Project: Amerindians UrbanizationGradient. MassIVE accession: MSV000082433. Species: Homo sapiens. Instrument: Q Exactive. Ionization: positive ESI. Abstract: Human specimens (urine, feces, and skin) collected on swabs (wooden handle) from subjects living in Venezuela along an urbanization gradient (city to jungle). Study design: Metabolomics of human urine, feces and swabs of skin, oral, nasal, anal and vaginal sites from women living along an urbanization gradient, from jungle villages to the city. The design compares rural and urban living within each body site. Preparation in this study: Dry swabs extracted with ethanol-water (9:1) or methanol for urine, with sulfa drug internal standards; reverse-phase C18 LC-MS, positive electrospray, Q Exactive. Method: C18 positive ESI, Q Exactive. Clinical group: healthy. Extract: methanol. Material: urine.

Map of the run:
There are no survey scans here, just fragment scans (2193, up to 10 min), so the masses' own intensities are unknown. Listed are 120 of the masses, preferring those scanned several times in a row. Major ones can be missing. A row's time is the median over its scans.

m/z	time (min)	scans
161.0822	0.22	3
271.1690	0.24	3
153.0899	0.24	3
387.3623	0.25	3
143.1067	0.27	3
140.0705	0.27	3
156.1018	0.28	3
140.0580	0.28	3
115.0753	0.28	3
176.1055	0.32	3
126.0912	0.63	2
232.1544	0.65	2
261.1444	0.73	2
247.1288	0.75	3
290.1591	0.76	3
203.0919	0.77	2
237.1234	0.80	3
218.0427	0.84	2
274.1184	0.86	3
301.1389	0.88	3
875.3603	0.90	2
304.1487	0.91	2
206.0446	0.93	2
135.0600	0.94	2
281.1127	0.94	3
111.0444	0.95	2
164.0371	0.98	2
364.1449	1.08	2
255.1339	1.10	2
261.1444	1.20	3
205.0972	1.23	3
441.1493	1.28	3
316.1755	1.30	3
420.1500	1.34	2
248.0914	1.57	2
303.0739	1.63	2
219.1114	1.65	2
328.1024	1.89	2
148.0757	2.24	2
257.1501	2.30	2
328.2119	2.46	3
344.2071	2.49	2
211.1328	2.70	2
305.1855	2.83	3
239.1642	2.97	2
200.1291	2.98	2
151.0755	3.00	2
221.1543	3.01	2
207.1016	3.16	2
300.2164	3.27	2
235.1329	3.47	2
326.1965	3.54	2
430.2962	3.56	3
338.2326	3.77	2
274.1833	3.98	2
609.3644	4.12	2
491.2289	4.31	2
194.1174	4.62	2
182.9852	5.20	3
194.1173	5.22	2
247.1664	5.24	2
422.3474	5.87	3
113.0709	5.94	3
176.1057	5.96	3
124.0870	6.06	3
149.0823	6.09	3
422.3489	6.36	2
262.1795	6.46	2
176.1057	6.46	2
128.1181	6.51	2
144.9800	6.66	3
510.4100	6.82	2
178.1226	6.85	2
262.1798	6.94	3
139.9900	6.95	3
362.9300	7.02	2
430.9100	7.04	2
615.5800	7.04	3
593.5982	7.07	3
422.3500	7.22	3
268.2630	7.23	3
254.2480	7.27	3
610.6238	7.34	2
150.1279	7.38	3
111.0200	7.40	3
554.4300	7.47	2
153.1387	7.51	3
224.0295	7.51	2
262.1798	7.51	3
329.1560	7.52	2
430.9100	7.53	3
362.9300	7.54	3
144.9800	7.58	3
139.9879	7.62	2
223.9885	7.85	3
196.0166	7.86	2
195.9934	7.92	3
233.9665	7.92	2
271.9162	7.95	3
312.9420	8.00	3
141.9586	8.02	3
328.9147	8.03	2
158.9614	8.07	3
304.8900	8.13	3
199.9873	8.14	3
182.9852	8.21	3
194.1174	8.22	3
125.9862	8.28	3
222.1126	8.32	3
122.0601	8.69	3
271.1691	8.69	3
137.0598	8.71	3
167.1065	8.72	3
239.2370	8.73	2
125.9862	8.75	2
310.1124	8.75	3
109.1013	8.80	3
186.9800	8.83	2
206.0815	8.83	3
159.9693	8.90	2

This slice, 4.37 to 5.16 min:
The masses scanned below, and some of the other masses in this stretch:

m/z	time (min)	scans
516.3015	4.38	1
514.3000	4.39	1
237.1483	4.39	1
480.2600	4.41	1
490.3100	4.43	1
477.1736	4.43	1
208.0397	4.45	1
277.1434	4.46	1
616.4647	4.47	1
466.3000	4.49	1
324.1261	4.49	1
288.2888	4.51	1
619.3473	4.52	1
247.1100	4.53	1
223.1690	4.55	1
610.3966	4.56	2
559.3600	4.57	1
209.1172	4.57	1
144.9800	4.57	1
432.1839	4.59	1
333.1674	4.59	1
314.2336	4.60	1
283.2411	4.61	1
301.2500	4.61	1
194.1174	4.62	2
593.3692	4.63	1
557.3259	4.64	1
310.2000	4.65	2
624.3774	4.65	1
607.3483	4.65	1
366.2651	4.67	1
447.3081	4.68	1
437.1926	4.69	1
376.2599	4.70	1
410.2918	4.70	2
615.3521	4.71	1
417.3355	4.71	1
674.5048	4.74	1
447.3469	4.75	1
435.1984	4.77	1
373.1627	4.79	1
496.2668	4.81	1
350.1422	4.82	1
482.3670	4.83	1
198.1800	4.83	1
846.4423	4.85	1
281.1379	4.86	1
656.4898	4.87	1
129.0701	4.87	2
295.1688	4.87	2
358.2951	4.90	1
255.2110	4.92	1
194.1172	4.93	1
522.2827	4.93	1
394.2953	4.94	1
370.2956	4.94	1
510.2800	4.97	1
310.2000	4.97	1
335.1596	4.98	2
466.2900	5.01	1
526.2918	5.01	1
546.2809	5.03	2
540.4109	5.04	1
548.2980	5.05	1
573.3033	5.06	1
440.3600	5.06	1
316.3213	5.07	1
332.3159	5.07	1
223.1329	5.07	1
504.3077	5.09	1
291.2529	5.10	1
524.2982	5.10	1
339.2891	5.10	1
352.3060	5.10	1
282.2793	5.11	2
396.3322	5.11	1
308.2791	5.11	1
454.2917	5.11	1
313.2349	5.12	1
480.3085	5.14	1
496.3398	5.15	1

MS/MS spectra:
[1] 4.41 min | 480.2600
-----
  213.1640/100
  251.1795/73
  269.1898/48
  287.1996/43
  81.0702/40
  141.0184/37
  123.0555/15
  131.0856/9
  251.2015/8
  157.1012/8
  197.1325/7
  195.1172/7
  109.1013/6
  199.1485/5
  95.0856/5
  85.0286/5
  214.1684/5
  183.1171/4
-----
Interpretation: Tentative composition C25H38NO8+. (p = 0.55).
Structure candidates for C25H34O8 [M+NH4]+, most likely first: 6-dehydrotestosterone 17-glucosiduronic acid, CC12CCC(=O)C=C1C=CC1C2CCC2(C)C(OC3OC(C(=O)O)C(O)C(O)C3O)CCC12: 0.05; CC12CCC3C(CC=C4C=C(OC5OC(C(=O)O)C(O)C(O)C5O)CCC43C)C1CCC2=O: 0.05; something else: 0.90
Peak formulas, by exact mass: 81.0702 C6H9+; 85.0286 C4H5O2+; 95.0856 C7H11+; 109.1013 C8H13+; 131.0856 C10H11+; 141.0184 C6H5O4+; 157.1012 C12H13+; 183.1171 C14H15+; 195.1172 C15H15+; 197.1325 C15H17+; 199.1485 C15H19+; 213.1640 C16H21+; 251.1795 C19H23+; 251.2015 C16H27O2+; 269.1898 C19H25O+; 287.1996 C19H27O2+

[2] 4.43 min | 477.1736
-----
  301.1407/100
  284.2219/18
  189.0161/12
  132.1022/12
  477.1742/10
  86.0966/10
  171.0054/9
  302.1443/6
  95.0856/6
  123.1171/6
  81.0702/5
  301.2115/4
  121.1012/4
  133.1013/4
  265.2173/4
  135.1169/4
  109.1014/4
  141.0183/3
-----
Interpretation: Losses from the precursor: C6H8O6 to 301.1407. Fragments with one fitting formula: 132.1022 C6H14NO2+, 123.1171 C9H15+, 95.0856 C7H11+, 86.0966 C5H12N+, 81.0702 C6H9+.

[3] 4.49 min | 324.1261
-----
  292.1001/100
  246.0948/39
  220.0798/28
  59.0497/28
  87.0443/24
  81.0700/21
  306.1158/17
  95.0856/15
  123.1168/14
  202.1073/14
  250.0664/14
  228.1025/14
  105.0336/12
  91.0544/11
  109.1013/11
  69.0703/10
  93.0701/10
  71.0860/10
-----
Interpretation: Tentative composition C16H22NO4S+. (p = 0.69).
Peak formulas, by exact mass: 59.0497 C3H7O+; 69.0703 C5H9+; 71.0860 C5H11+; 81.0700 C6H9+; 87.0443 C4H7O2+; 91.0544 C7H7+; 93.0701 C7H9+; 95.0856 C7H11+; 105.0336 C7H5O+; 109.1013 C8H13+; 123.1168 C9H15+; 202.1073 C9H16NO4+; 220.0798 C12H14NOS+; 228.1025 C14H14NO2+; 246.0948 C14H16NOS+; 250.0664 C13H14O3S+•; 292.1001 C15H18NO3S+; 306.1158 C16H20NO3S+

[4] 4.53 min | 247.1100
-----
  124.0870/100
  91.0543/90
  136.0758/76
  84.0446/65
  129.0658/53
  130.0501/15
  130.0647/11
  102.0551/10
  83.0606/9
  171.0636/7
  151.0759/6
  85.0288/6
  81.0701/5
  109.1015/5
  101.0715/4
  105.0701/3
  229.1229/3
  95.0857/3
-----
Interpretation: Fragments with one fitting formula: 130.0501 C5H8NO3+, 129.0658 C5H9N2O2+, 102.0551 C4H8NO2+, 91.0543 C7H7+, 85.0288 C4H5O2+, 84.0446 C4H6NO+, 83.0606 C4H7N2+, 81.0701 C6H9+. Often a marker: 91.0543 (benzyl or tropylium), 84.0446 (glutamate or glutamine fragment); isomers are possible.

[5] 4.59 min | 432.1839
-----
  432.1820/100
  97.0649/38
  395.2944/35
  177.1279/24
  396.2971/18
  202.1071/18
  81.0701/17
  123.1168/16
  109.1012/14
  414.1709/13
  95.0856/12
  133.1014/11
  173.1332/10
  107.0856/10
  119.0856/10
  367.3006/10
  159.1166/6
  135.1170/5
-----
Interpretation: Fragments with one fitting formula: 173.1332 C13H17+, 159.1166 C12H15+, 135.1170 C10H15+, 133.1014 C10H13+, 123.1168 C9H15+, 119.0856 C9H11+, 109.1012 C8H13+, 107.0856 C8H11+, 95.0856 C7H11+, 81.0701 C6H9+.

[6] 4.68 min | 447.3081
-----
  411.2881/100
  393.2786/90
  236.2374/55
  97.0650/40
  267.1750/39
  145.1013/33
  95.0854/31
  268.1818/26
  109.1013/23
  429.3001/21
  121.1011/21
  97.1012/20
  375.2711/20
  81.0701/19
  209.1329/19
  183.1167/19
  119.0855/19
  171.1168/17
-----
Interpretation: Ion C27H43O5+, likely [M+H]+ of C27H42O5; structure open. (p = 0.79).
Structure candidates for C27H42O5 [M+H]+, most likely first: 7alpha,12alpha-dihydroxy-3-oxocholest-4-en-27-oic acid, CC(CCCC(C)C1CCC2C3C(O)CC4=CC(=O)CCC4(C)C3CC(O)C12C)C(=O)O: 0.35; CC(CCC(O)C(C)C(=O)O)C1CCC2C3C(O)CC4=CC(=O)CCC4(C)C3CCC12C: 0.07; something else: 0.58
Peak formulas, by exact mass: 81.0701 C6H9+; 95.0854 C7H11+; 97.0650 C6H9O+; 97.1012 C7H13+; 109.1013 C8H13+; 119.0855 C9H11+; 121.1011 C9H13+; 145.1013 C11H13+; 171.1168 C13H15+; 183.1167 C14H15+; 209.1329 C16H17+; 268.1818 C19H24O+•; 393.2786 C27H37O2+; 411.2881 C27H39O3+; 429.3001 C27H41O4+

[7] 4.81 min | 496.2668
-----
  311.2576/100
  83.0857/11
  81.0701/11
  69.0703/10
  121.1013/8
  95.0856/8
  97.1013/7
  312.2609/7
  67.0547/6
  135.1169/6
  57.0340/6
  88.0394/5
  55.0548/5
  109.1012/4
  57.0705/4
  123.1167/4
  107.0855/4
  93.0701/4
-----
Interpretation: The ion is C22H43NO9P+. (p = 1.00).
Peak formulas, by exact mass: 55.0548 C4H7+; 57.0340 C3H5O+; 57.0705 C4H9+; 67.0547 C5H7+; 69.0703 C5H9+; 81.0701 C6H9+; 83.0857 C6H11+; 88.0394 C3H6NO2+; 95.0856 C7H11+; 97.1013 C7H13+; 109.1012 C8H13+; 121.1013 C9H13+; 135.1169 C10H15+; 311.2576 C19H35O3+

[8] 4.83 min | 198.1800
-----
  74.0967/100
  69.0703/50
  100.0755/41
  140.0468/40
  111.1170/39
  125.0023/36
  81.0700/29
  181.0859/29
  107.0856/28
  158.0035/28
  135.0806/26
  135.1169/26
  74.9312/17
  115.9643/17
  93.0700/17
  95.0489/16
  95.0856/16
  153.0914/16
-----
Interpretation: No annotation.

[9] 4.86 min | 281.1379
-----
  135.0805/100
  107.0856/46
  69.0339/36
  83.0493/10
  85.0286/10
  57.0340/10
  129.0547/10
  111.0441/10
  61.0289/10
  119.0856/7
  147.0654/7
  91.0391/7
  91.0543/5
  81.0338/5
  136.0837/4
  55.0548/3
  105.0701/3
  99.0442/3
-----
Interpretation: The ion is C15H21O5+. (p = 1.00).
Structure candidates for C15H22O6 [M+H-H2O]+, most likely first: Cc1ccc(C2OC(CO)C(O)C(C(O)CO)O2)cc1C: 0.27; Cc1ccc(C2OCC(O)C(C(O)C(O)CO)O2)cc1C: 0.09; Cc1ccc(C2OCC(O)C(C(O)C(O)CO)O2)c(C)c1: 0.07; something else: 0.57
Peak formulas, by exact mass: 57.0340 C3H5O+; 61.0289 C2H5O2+; 69.0339 C4H5O+; 81.0338 C5H5O+; 83.0493 C5H7O+; 85.0286 C4H5O2+; 91.0391 C3H7O3+; 91.0543 C7H7+; 107.0856 C8H11+; 111.0441 C6H7O2+; 119.0856 C9H11+; 129.0547 C6H9O3+; 135.0805 C9H11O+; 147.0654 C6H11O4+

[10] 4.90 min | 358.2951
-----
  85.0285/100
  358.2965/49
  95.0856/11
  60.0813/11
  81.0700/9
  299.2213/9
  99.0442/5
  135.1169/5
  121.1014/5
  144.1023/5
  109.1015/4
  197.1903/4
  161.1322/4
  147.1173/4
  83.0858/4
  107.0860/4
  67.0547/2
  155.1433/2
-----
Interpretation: Fragments are those of a acylcarnitine. Mass fits CAR 13:0, C20H39NO4, as [M+H]+. Branching and the place of the chain on the backbone are not determined.
Peak formulas, by exact mass: 60.0813 C3H10N+; 81.0700 C6H9+; 85.0285 C4H5O2+; 95.0856 C7H11+; 99.0442 C5H7O2+; 109.1015 C8H13+; 121.1014 C9H13+; 135.1169 C10H15+; 144.1023 C7H14NO2+; 161.1322 C12H17+; 197.1903 C13H25O+; 299.2213 C17H31O4+; 358.2965 precursor

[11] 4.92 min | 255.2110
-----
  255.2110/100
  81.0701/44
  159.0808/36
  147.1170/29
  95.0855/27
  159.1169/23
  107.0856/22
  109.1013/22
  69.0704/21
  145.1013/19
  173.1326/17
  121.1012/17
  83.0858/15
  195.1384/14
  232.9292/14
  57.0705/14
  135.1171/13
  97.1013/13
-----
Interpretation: The ion is C19H27+. (p = 1.00).
Peak formulas, by exact mass: 57.0705 C4H9+; 69.0704 C5H9+; 81.0701 C6H9+; 83.0858 C6H11+; 95.0855 C7H11+; 97.1013 C7H13+; 107.0856 C8H11+; 109.1013 C8H13+; 121.1012 C9H13+; 135.1171 C10H15+; 145.1013 C11H13+; 147.1170 C11H15+; 159.1169 C12H15+; 173.1326 C13H17+; 255.2110 precursor

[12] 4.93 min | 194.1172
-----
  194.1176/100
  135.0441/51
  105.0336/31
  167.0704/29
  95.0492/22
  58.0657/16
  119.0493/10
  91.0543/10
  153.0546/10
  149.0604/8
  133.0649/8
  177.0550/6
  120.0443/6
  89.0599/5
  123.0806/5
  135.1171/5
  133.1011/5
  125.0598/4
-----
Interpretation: The ion is C11H16NO2+. (p = 0.97).
Peak formulas, by exact mass: 58.0657 C3H8N+; 91.0543 C7H7+; 95.0492 C6H7O+; 105.0336 C7H5O+; 119.0493 C8H7O+; 120.0443 C7H6NO+; 123.0806 C8H11O+; 125.0598 C7H9O2+; 133.0649 C9H9O+; 133.1011 C10H13+; 135.0441 C8H7O2+; 135.1171 C10H15+; 149.0604 C9H9O2+; 194.1176 precursor

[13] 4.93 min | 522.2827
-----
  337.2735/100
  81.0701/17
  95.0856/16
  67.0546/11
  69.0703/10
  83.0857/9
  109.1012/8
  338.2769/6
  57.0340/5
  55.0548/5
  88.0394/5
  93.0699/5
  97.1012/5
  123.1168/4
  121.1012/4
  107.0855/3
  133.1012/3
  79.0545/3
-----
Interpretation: The ion is C24H45NO9P+. (p = 0.99).
Peak formulas, by exact mass: 55.0548 C4H7+; 57.0340 C3H5O+; 67.0546 C5H7+; 69.0703 C5H9+; 81.0701 C6H9+; 83.0857 C6H11+; 88.0394 C3H6NO2+; 93.0699 C7H9+; 95.0856 C7H11+; 97.1012 C7H13+; 109.1012 C8H13+; 123.1168 C9H15+; 337.2735 C21H37O3+

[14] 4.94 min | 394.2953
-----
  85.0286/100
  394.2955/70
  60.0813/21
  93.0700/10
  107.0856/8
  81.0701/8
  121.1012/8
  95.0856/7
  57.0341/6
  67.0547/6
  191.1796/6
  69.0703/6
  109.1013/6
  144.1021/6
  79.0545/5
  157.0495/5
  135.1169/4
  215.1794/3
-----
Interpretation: The ion is C23H40NO4+. (p = 1.00). Likely class: Fatty Acyls.
Peak formulas, by exact mass: 57.0341 C3H5O+; 60.0813 C3H10N+; 67.0547 C5H7+; 69.0703 C5H9+; 79.0545 C6H7+; 81.0701 C6H9+; 85.0286 C4H5O2+; 93.0700 C7H9+; 95.0856 C7H11+; 107.0856 C8H11+; 109.1013 C8H13+; 121.1012 C9H13+; 135.1169 C10H15+; 144.1021 C7H14NO2+; 157.0495 C7H9O4+; 191.1796 C14H23+; 394.2955 precursor

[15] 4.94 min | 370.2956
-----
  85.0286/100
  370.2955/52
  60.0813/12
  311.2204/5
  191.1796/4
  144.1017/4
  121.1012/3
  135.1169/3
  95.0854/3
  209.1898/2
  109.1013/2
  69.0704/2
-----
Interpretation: [M+H]+ of CAR 14:1, C21H39NO4 (rule-based lipid annotation).
Peak formulas, by exact mass: 60.0813 C3H10N+; 85.0286 C4H5O2+; 191.1796 C14H23+; 311.2204 C18H31O4+; 370.2955 precursor

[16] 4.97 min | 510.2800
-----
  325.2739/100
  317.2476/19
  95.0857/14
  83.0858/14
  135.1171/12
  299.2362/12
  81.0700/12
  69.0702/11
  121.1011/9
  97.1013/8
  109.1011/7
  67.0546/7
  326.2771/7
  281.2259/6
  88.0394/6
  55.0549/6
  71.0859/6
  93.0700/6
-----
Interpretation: The ion is C23H45NO9P+. (p = 0.94).
Peak formulas, by exact mass: 55.0549 C4H7+; 67.0546 C5H7+; 69.0702 C5H9+; 71.0859 C5H11+; 81.0700 C6H9+; 83.0858 C6H11+; 88.0394 C3H6NO2+; 93.0700 C7H9+; 95.0857 C7H11+; 97.1013 C7H13+; 109.1011 C8H13+; 121.1011 C9H13+; 135.1171 C10H15+; 281.2259 C21H29+; 299.2362 C21H31O+; 317.2476 C21H33O2+; 325.2739 C20H37O3+

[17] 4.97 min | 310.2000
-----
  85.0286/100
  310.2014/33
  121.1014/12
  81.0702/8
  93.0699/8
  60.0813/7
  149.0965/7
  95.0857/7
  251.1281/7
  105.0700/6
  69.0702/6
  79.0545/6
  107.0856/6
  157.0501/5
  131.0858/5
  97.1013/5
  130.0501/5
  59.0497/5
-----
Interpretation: acylcarnitine; CAR 10:3; C17H27NO4; [M+H]+. Double-bond position and branching are not determined.
Peak formulas, by exact mass: 59.0497 C3H7O+; 60.0813 C3H10N+; 69.0702 C5H9+; 79.0545 C6H7+; 81.0702 C6H9+; 85.0286 C4H5O2+; 93.0699 C7H9+; 95.0857 C7H11+; 97.1013 C7H13+; 105.0700 C8H9+; 107.0856 C8H11+; 121.1014 C9H13+; 130.0501 C5H8NO3+; 131.0858 C10H11+; 149.0965 C10H13O+; 157.0501 C7H9O4+; 251.1281 C14H19O4+; 310.2014 precursor

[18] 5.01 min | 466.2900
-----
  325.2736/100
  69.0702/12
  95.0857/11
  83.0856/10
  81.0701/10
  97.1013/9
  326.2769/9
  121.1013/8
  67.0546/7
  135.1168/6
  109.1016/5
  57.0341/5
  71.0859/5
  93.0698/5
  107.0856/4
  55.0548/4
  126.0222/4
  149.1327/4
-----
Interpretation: Lipid: LPE 17:1 (C22H44NO7P, [M+H]+). The chain is known only by its carbons and double bonds.
Peak formulas, by exact mass: 57.0341 C3H5O+; 67.0546 C5H7+; 69.0702 C5H9+; 71.0859 C5H11+; 81.0701 C6H9+; 83.0856 C6H11+; 93.0698 C7H9+; 95.0857 C7H11+; 97.1013 C7H13+; 107.0856 C8H11+; 109.1016 C8H13+; 121.1013 C9H13+; 135.1168 C10H15+; 325.2736 C20H37O3+

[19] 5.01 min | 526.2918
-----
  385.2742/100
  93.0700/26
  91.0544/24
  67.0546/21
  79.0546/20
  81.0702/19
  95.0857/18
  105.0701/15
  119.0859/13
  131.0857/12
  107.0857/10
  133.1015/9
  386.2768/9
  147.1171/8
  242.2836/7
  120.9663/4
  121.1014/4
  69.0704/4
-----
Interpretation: Fragments are those of a lysophosphatidylethanolamine. Mass fits LPE 22:6, C27H44NO7P, as [M+H]+.
Peak formulas, by exact mass: 67.0546 C5H7+; 69.0704 C5H9+; 79.0546 C6H7+; 81.0702 C6H9+; 91.0544 C7H7+; 93.0700 C7H9+; 95.0857 C7H11+; 105.0701 C8H9+; 107.0857 C8H11+; 119.0859 C9H11+; 121.1014 C9H13+; 131.0857 C10H11+; 133.1015 C10H13+; 147.1171 C11H15+; 242.2836 C16H36N+; 385.2742 C25H37O3+

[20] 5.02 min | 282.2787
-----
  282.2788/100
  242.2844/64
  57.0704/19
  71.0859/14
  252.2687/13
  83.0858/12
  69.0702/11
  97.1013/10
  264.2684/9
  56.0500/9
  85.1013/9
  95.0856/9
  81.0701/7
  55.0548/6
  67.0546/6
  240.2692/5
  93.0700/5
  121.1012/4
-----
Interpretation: Tentative composition C18H36NO+. Possibly formed in the source. (p = 0.61).
Peak formulas, by exact mass: 55.0548 C4H7+; 56.0500 C3H6N+; 57.0704 C4H9+; 67.0546 C5H7+; 69.0702 C5H9+; 71.0859 C5H11+; 81.0701 C6H9+; 83.0858 C6H11+; 85.1013 C6H13+; 93.0700 C7H9+; 95.0856 C7H11+; 97.1013 C7H13+; 121.1012 C9H13+; 240.2692 C16H34N+; 252.2687 C17H34N+; 264.2684 C18H34N+; 282.2788 precursor

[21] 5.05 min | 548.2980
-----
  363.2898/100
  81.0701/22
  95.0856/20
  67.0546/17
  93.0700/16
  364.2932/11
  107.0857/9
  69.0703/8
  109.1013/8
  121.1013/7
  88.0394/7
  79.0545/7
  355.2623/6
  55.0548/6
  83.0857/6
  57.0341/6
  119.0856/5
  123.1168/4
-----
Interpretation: The ion is C26H47NO9P+. (p = 0.93). Likely class: Glycerophospholipids.
Peak formulas, by exact mass: 55.0548 C4H7+; 57.0341 C3H5O+; 67.0546 C5H7+; 69.0703 C5H9+; 79.0545 C6H7+; 81.0701 C6H9+; 83.0857 C6H11+; 88.0394 C3H6NO2+; 93.0700 C7H9+; 95.0856 C7H11+; 107.0857 C8H11+; 109.1013 C8H13+; 119.0856 C9H11+; 121.1013 C9H13+; 123.1168 C9H15+; 363.2898 C23H39O3+

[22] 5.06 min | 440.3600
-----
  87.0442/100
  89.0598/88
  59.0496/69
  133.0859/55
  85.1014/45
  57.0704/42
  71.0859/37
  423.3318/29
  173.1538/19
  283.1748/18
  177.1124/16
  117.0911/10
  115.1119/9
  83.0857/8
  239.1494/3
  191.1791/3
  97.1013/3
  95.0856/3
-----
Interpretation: Ion C22H50NO7+, likely [M+NH4]+ of C22H46O7; structure open. (p = 0.99).
Structure candidates for C22H46O7 [M+NH4]+, most likely first: CCCCCCCCCCOCCOCCOCCOCCOCCOCCO: 0.44; CC(C)CCCCCCCOCCOCCOCCOCCOCCOCCO: 0.07; something else: 0.49
Peak formulas, by exact mass: 57.0704 C4H9+; 59.0496 C3H7O+; 71.0859 C5H11+; 83.0857 C6H11+; 85.1014 C6H13+; 87.0442 C4H7O2+; 89.0598 C4H9O2+; 115.1119 C7H15O+; 117.0911 C6H13O2+; 133.0859 C6H13O3+; 173.1538 C10H21O2+; 177.1124 C8H17O4+; 283.1748 C12H27O7+; 423.3318 C22H47O7+

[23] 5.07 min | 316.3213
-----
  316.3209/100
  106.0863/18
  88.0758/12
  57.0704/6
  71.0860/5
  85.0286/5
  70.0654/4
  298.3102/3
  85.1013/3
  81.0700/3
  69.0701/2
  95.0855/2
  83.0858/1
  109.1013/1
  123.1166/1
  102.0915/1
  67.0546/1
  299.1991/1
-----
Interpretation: The ion is C19H42NO2+. (p = 1.00).
Peak formulas, by exact mass: 57.0704 C4H9+; 67.0546 C5H7+; 69.0701 C5H9+; 71.0860 C5H11+; 81.0700 C6H9+; 83.0858 C6H11+; 85.1013 C6H13+; 95.0855 C7H11+; 109.1013 C8H13+; 123.1166 C9H15+; 298.3102 C19H40NO+; 316.3209 precursor

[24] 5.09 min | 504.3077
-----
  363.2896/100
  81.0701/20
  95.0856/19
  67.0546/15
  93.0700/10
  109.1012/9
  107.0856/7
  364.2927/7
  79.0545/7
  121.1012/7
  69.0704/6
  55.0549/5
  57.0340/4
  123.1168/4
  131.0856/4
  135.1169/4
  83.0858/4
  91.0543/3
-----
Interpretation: lysophosphatidylethanolamine; LPE 20:3; C25H46NO7P; [M+H]+.
Peak formulas, by exact mass: 55.0549 C4H7+; 57.0340 C3H5O+; 67.0546 C5H7+; 69.0704 C5H9+; 79.0545 C6H7+; 81.0701 C6H9+; 93.0700 C7H9+; 95.0856 C7H11+; 107.0856 C8H11+; 109.1012 C8H13+; 121.1012 C9H13+; 123.1168 C9H15+; 363.2896 C23H39O3+

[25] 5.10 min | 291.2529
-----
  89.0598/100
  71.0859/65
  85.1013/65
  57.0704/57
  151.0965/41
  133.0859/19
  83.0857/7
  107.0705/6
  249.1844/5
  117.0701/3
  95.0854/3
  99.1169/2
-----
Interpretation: [M+H]+ of C16H34O4; probably 2-[2-(2-decoxyethoxy)ethoxy]ethanol, CCCCCCCCCCOCCOCCOCCO or a near isomer. (p = 0.72).
Peak formulas, by exact mass: 57.0704 C4H9+; 71.0859 C5H11+; 83.0857 C6H11+; 85.1013 C6H13+; 107.0705 C4H11O3+; 151.0965 C6H15O4+

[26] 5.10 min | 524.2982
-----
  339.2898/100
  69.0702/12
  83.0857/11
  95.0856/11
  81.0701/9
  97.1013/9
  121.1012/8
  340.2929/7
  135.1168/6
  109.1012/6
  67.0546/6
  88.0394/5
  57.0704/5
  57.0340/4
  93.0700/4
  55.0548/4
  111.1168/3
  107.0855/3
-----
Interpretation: The ion is C24H47NO9P+. (p = 1.00).
Peak formulas, by exact mass: 57.0340 C3H5O+; 57.0704 C4H9+; 67.0546 C5H7+; 69.0702 C5H9+; 81.0701 C6H9+; 83.0857 C6H11+; 88.0394 C3H6NO2+; 93.0700 C7H9+; 95.0856 C7H11+; 97.1013 C7H13+; 109.1012 C8H13+; 121.1012 C9H13+; 135.1168 C10H15+; 339.2898 C21H39O3+

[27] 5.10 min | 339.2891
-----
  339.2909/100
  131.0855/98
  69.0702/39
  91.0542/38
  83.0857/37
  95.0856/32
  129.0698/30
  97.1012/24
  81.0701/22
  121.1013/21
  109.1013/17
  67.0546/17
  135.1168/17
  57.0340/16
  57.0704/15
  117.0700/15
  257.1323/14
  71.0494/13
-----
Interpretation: The ion is C21H39O3+. (p = 1.00).
Peak formulas, by exact mass: 57.0340 C3H5O+; 57.0704 C4H9+; 67.0546 C5H7+; 69.0702 C5H9+; 71.0494 C4H7O+; 81.0701 C6H9+; 83.0857 C6H11+; 91.0542 C7H7+; 95.0856 C7H11+; 97.1012 C7H13+; 109.1013 C8H13+; 117.0700 C9H9+; 121.1013 C9H13+; 129.0698 C10H9+; 131.0855 C10H11+; 135.1168 C10H15+; 339.2909 precursor

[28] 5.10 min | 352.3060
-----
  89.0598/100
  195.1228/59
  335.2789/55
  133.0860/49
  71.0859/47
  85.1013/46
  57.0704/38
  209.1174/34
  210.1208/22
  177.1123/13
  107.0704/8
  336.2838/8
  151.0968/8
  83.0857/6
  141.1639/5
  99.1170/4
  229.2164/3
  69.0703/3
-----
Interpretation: Ion C18H42NO5+, likely [M+NH4]+ of C18H38O5; structure open. (p = 0.95).
Structure candidates for C18H38O5 [M+NH4]+, most likely first: 2-[2-[2-(2-decoxyethoxy)ethoxy]ethoxy]ethanol, CCCCCCCCCCOCCOCCOCCOCCO: 0.37; 2-[2-[2-[2-(8-methylnonoxy)ethoxy]ethoxy]ethoxy]ethanol, CC(C)CCCCCCCOCCOCCOCCOCCO: 0.05; something else: 0.58
Peak formulas, by exact mass: 57.0704 C4H9+; 71.0859 C5H11+; 83.0857 C6H11+; 85.1013 C6H13+; 99.1170 C7H15+; 107.0704 C4H11O3+; 141.1639 C10H21+; 151.0968 C6H15O4+; 195.1228 C8H19O5+; 335.2789 C18H39O5+

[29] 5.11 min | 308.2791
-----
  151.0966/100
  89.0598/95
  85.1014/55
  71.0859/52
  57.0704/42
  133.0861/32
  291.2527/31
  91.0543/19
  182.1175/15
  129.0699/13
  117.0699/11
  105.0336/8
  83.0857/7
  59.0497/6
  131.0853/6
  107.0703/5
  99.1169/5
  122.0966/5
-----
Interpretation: Appears at about the same time as scan 25, and together they fit one molecule, C16H34O4, as [M+H]+ there and [M+NH4]+ here. The ion is then C16H38NO4+.
Structure candidates for C16H34O4 [M+NH4]+, most likely first: 2-[2-(2-decoxyethoxy)ethoxy]ethanol, CCCCCCCCCCOCCOCCOCCO: 0.49; 2-[2-[2-(8-methylnonoxy)ethoxy]ethoxy]ethanol, CC(C)CCCCCCCOCCOCCOCCO: 0.14; 2-[2-[2-(3-methylnonoxy)ethoxy]ethoxy]ethanol, CCCCCCC(C)CCOCCOCCOCCO: 0.06; 2-[2-[2-(7-methylnonoxy)ethoxy]ethoxy]ethanol, CCC(C)CCCCCCOCCOCCOCCO: 0.04; something else: 0.27
Peak formulas, by exact mass: 57.0704 C4H9+; 59.0497 C3H7O+; 71.0859 C5H11+; 83.0857 C6H11+; 85.1014 C6H13+; 91.0543 C7H7+; 99.1169 C7H15+; 107.0703 C4H11O3+; 151.0966 C6H15O4+; 291.2527 C16H35O4+

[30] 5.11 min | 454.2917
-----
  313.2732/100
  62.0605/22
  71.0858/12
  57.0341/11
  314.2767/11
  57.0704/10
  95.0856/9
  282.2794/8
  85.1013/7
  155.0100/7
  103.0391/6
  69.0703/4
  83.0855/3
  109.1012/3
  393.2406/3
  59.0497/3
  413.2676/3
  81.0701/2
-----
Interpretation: LPE 16:0, C21H44NO7P, [M+H]+; lysophosphatidylethanolamine by its class-specific fragments.
Peak formulas, by exact mass: 57.0341 C3H5O+; 57.0704 C4H9+; 62.0605 C2H8NO+; 71.0858 C5H11+; 85.1013 C6H13+; 95.0856 C7H11+; 103.0391 C4H7O3+; 155.0100 C3H8O5P+; 282.2794 C18H36NO+; 313.2732 C19H37O3+

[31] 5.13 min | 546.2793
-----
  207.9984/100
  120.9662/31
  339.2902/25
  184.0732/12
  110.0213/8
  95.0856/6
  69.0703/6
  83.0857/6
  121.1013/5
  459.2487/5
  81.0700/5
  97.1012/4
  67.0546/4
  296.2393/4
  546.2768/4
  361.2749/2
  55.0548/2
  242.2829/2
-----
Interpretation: Probably LPS 18:1, C24H46NO9P, as [M+Na]+. (p = 0.90).
Peak formulas, by exact mass: 67.0546 C5H7+; 69.0703 C5H9+; 81.0700 C6H9+; 83.0857 C6H11+; 95.0856 C7H11+; 97.1012 C7H13+; 110.0213 C3H5NNaO2+; 121.1013 C9H13+; 207.9984 C3H8NNaO6P+; 339.2902 C21H39O3+; 546.2768 precursor

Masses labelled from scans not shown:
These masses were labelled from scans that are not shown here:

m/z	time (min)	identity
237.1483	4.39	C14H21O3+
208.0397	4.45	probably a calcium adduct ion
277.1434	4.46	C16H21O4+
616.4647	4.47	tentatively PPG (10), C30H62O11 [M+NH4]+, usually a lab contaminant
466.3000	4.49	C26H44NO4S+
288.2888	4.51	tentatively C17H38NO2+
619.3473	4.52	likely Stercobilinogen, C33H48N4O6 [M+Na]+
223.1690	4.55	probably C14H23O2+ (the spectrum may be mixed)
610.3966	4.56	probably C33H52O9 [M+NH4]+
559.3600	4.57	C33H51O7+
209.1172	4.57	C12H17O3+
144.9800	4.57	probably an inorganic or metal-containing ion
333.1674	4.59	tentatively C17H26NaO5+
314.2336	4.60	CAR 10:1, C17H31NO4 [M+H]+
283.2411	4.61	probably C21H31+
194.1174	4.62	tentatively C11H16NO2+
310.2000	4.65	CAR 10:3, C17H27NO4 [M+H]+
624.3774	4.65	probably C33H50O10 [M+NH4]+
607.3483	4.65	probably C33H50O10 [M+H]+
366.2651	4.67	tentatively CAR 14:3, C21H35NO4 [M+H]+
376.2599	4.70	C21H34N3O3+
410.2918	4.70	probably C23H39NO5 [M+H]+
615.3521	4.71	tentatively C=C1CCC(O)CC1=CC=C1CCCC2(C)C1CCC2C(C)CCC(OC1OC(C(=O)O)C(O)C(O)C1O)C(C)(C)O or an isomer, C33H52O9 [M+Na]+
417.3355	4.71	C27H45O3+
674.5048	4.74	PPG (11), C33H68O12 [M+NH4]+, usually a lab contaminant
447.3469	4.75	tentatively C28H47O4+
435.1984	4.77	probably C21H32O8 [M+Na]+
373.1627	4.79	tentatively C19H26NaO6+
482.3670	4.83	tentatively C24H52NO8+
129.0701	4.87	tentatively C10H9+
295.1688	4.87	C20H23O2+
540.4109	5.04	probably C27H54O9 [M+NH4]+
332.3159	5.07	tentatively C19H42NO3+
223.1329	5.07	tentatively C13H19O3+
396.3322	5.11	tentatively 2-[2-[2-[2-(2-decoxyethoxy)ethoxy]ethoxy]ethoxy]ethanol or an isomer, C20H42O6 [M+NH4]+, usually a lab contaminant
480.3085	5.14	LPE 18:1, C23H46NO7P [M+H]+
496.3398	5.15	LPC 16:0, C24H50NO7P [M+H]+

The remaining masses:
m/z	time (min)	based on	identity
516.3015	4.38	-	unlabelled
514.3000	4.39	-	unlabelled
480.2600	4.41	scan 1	tentatively C25H38NO8+
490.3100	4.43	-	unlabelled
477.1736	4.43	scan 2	unlabelled
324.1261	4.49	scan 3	tentatively C16H22NO4S+
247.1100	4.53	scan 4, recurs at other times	unlabelled (perhaps background, or a peak's tail)
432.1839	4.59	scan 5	unlabelled
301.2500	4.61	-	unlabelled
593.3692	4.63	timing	probably [M+H]+ of the molecule that gives 615.3521 (C33H52O9)
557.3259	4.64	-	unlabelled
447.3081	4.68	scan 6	probably C27H42O5 [M+H]+
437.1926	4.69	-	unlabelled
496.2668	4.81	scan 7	C22H43NO9P+
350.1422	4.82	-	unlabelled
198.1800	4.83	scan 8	unlabelled
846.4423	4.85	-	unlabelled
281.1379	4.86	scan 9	C15H21O5+
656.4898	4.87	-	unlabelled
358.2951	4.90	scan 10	CAR 13:0, C20H39NO4 [M+H]+
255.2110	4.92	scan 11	C19H27+
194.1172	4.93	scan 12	C11H16NO2+
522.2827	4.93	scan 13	C24H45NO9P+
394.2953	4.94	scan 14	C23H40NO4+
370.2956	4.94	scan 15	CAR 14:1, C21H39NO4 [M+H]+
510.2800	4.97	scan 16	C23H45NO9P+
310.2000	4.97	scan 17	CAR 10:3, C17H27NO4 [M+H]+
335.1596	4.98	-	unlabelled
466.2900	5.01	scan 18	LPE 17:1, C22H44NO7P [M+H]+
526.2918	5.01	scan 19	LPE 22:6, C27H44NO7P [M+H]+
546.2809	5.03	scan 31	likely LPS 18:1, C24H46NO9P [M+Na]+
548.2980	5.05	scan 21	C26H47NO9P+
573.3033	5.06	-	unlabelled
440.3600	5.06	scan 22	probably C22H46O7 [M+NH4]+
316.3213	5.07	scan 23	C19H42NO2+
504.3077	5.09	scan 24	LPE 20:3, C25H46NO7P [M+H]+
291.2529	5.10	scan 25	likely 2-[2-(2-decoxyethoxy)ethoxy]ethanol or an isomer, C16H34O4 [M+H]+, usually a lab contaminant
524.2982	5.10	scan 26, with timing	probably [M+H]+ of the molecule that gives 546.2809 (likely LPS 18:1)
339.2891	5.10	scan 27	C21H39O3+
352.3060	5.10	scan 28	probably C18H38O5 [M+NH4]+
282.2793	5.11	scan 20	tentatively C18H36NO+
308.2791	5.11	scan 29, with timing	probably [M+NH4]+ of the molecule that gives 291.2529 (likely 2-[2-(2-decoxyethoxy)ethoxy]ethanol or an isomer), usually a lab contaminant
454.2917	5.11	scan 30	LPE 16:0, C21H44NO7P [M+H]+
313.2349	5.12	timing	probably [M+Na]+ of the molecule that gives 291.2529 (likely 2-[2-(2-decoxyethoxy)ethoxy]ethanol or an isomer), usually a lab contaminant

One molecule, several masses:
- At 4.71 min, 2 masses probably come from one molecule, tentatively C=C1CCC(O)CC1=CC=C1CCCC2(C)C1CCC2C(C)CCC(OC1OC(C(=O)O)C(O)C(O)C1O)C(C)(C)O or an isomer (C33H52O9): 615.3521 [M+Na]+ and 593.3692 [M+H]+.
- At 5.03 min, 2 masses probably come from one molecule, likely LPS 18:1 (C24H46NO9P): 546.2809 [M+Na]+ and 524.2982 [M+H]+.
- At 5.10 min, 3 masses probably come from one molecule, likely 2-[2-(2-decoxyethoxy)ethoxy]ethanol or an isomer (C16H34O4), usually a lab contaminant: 291.2529 [M+H]+, 313.2349 [M+Na]+ and 308.2791 [M+NH4]+.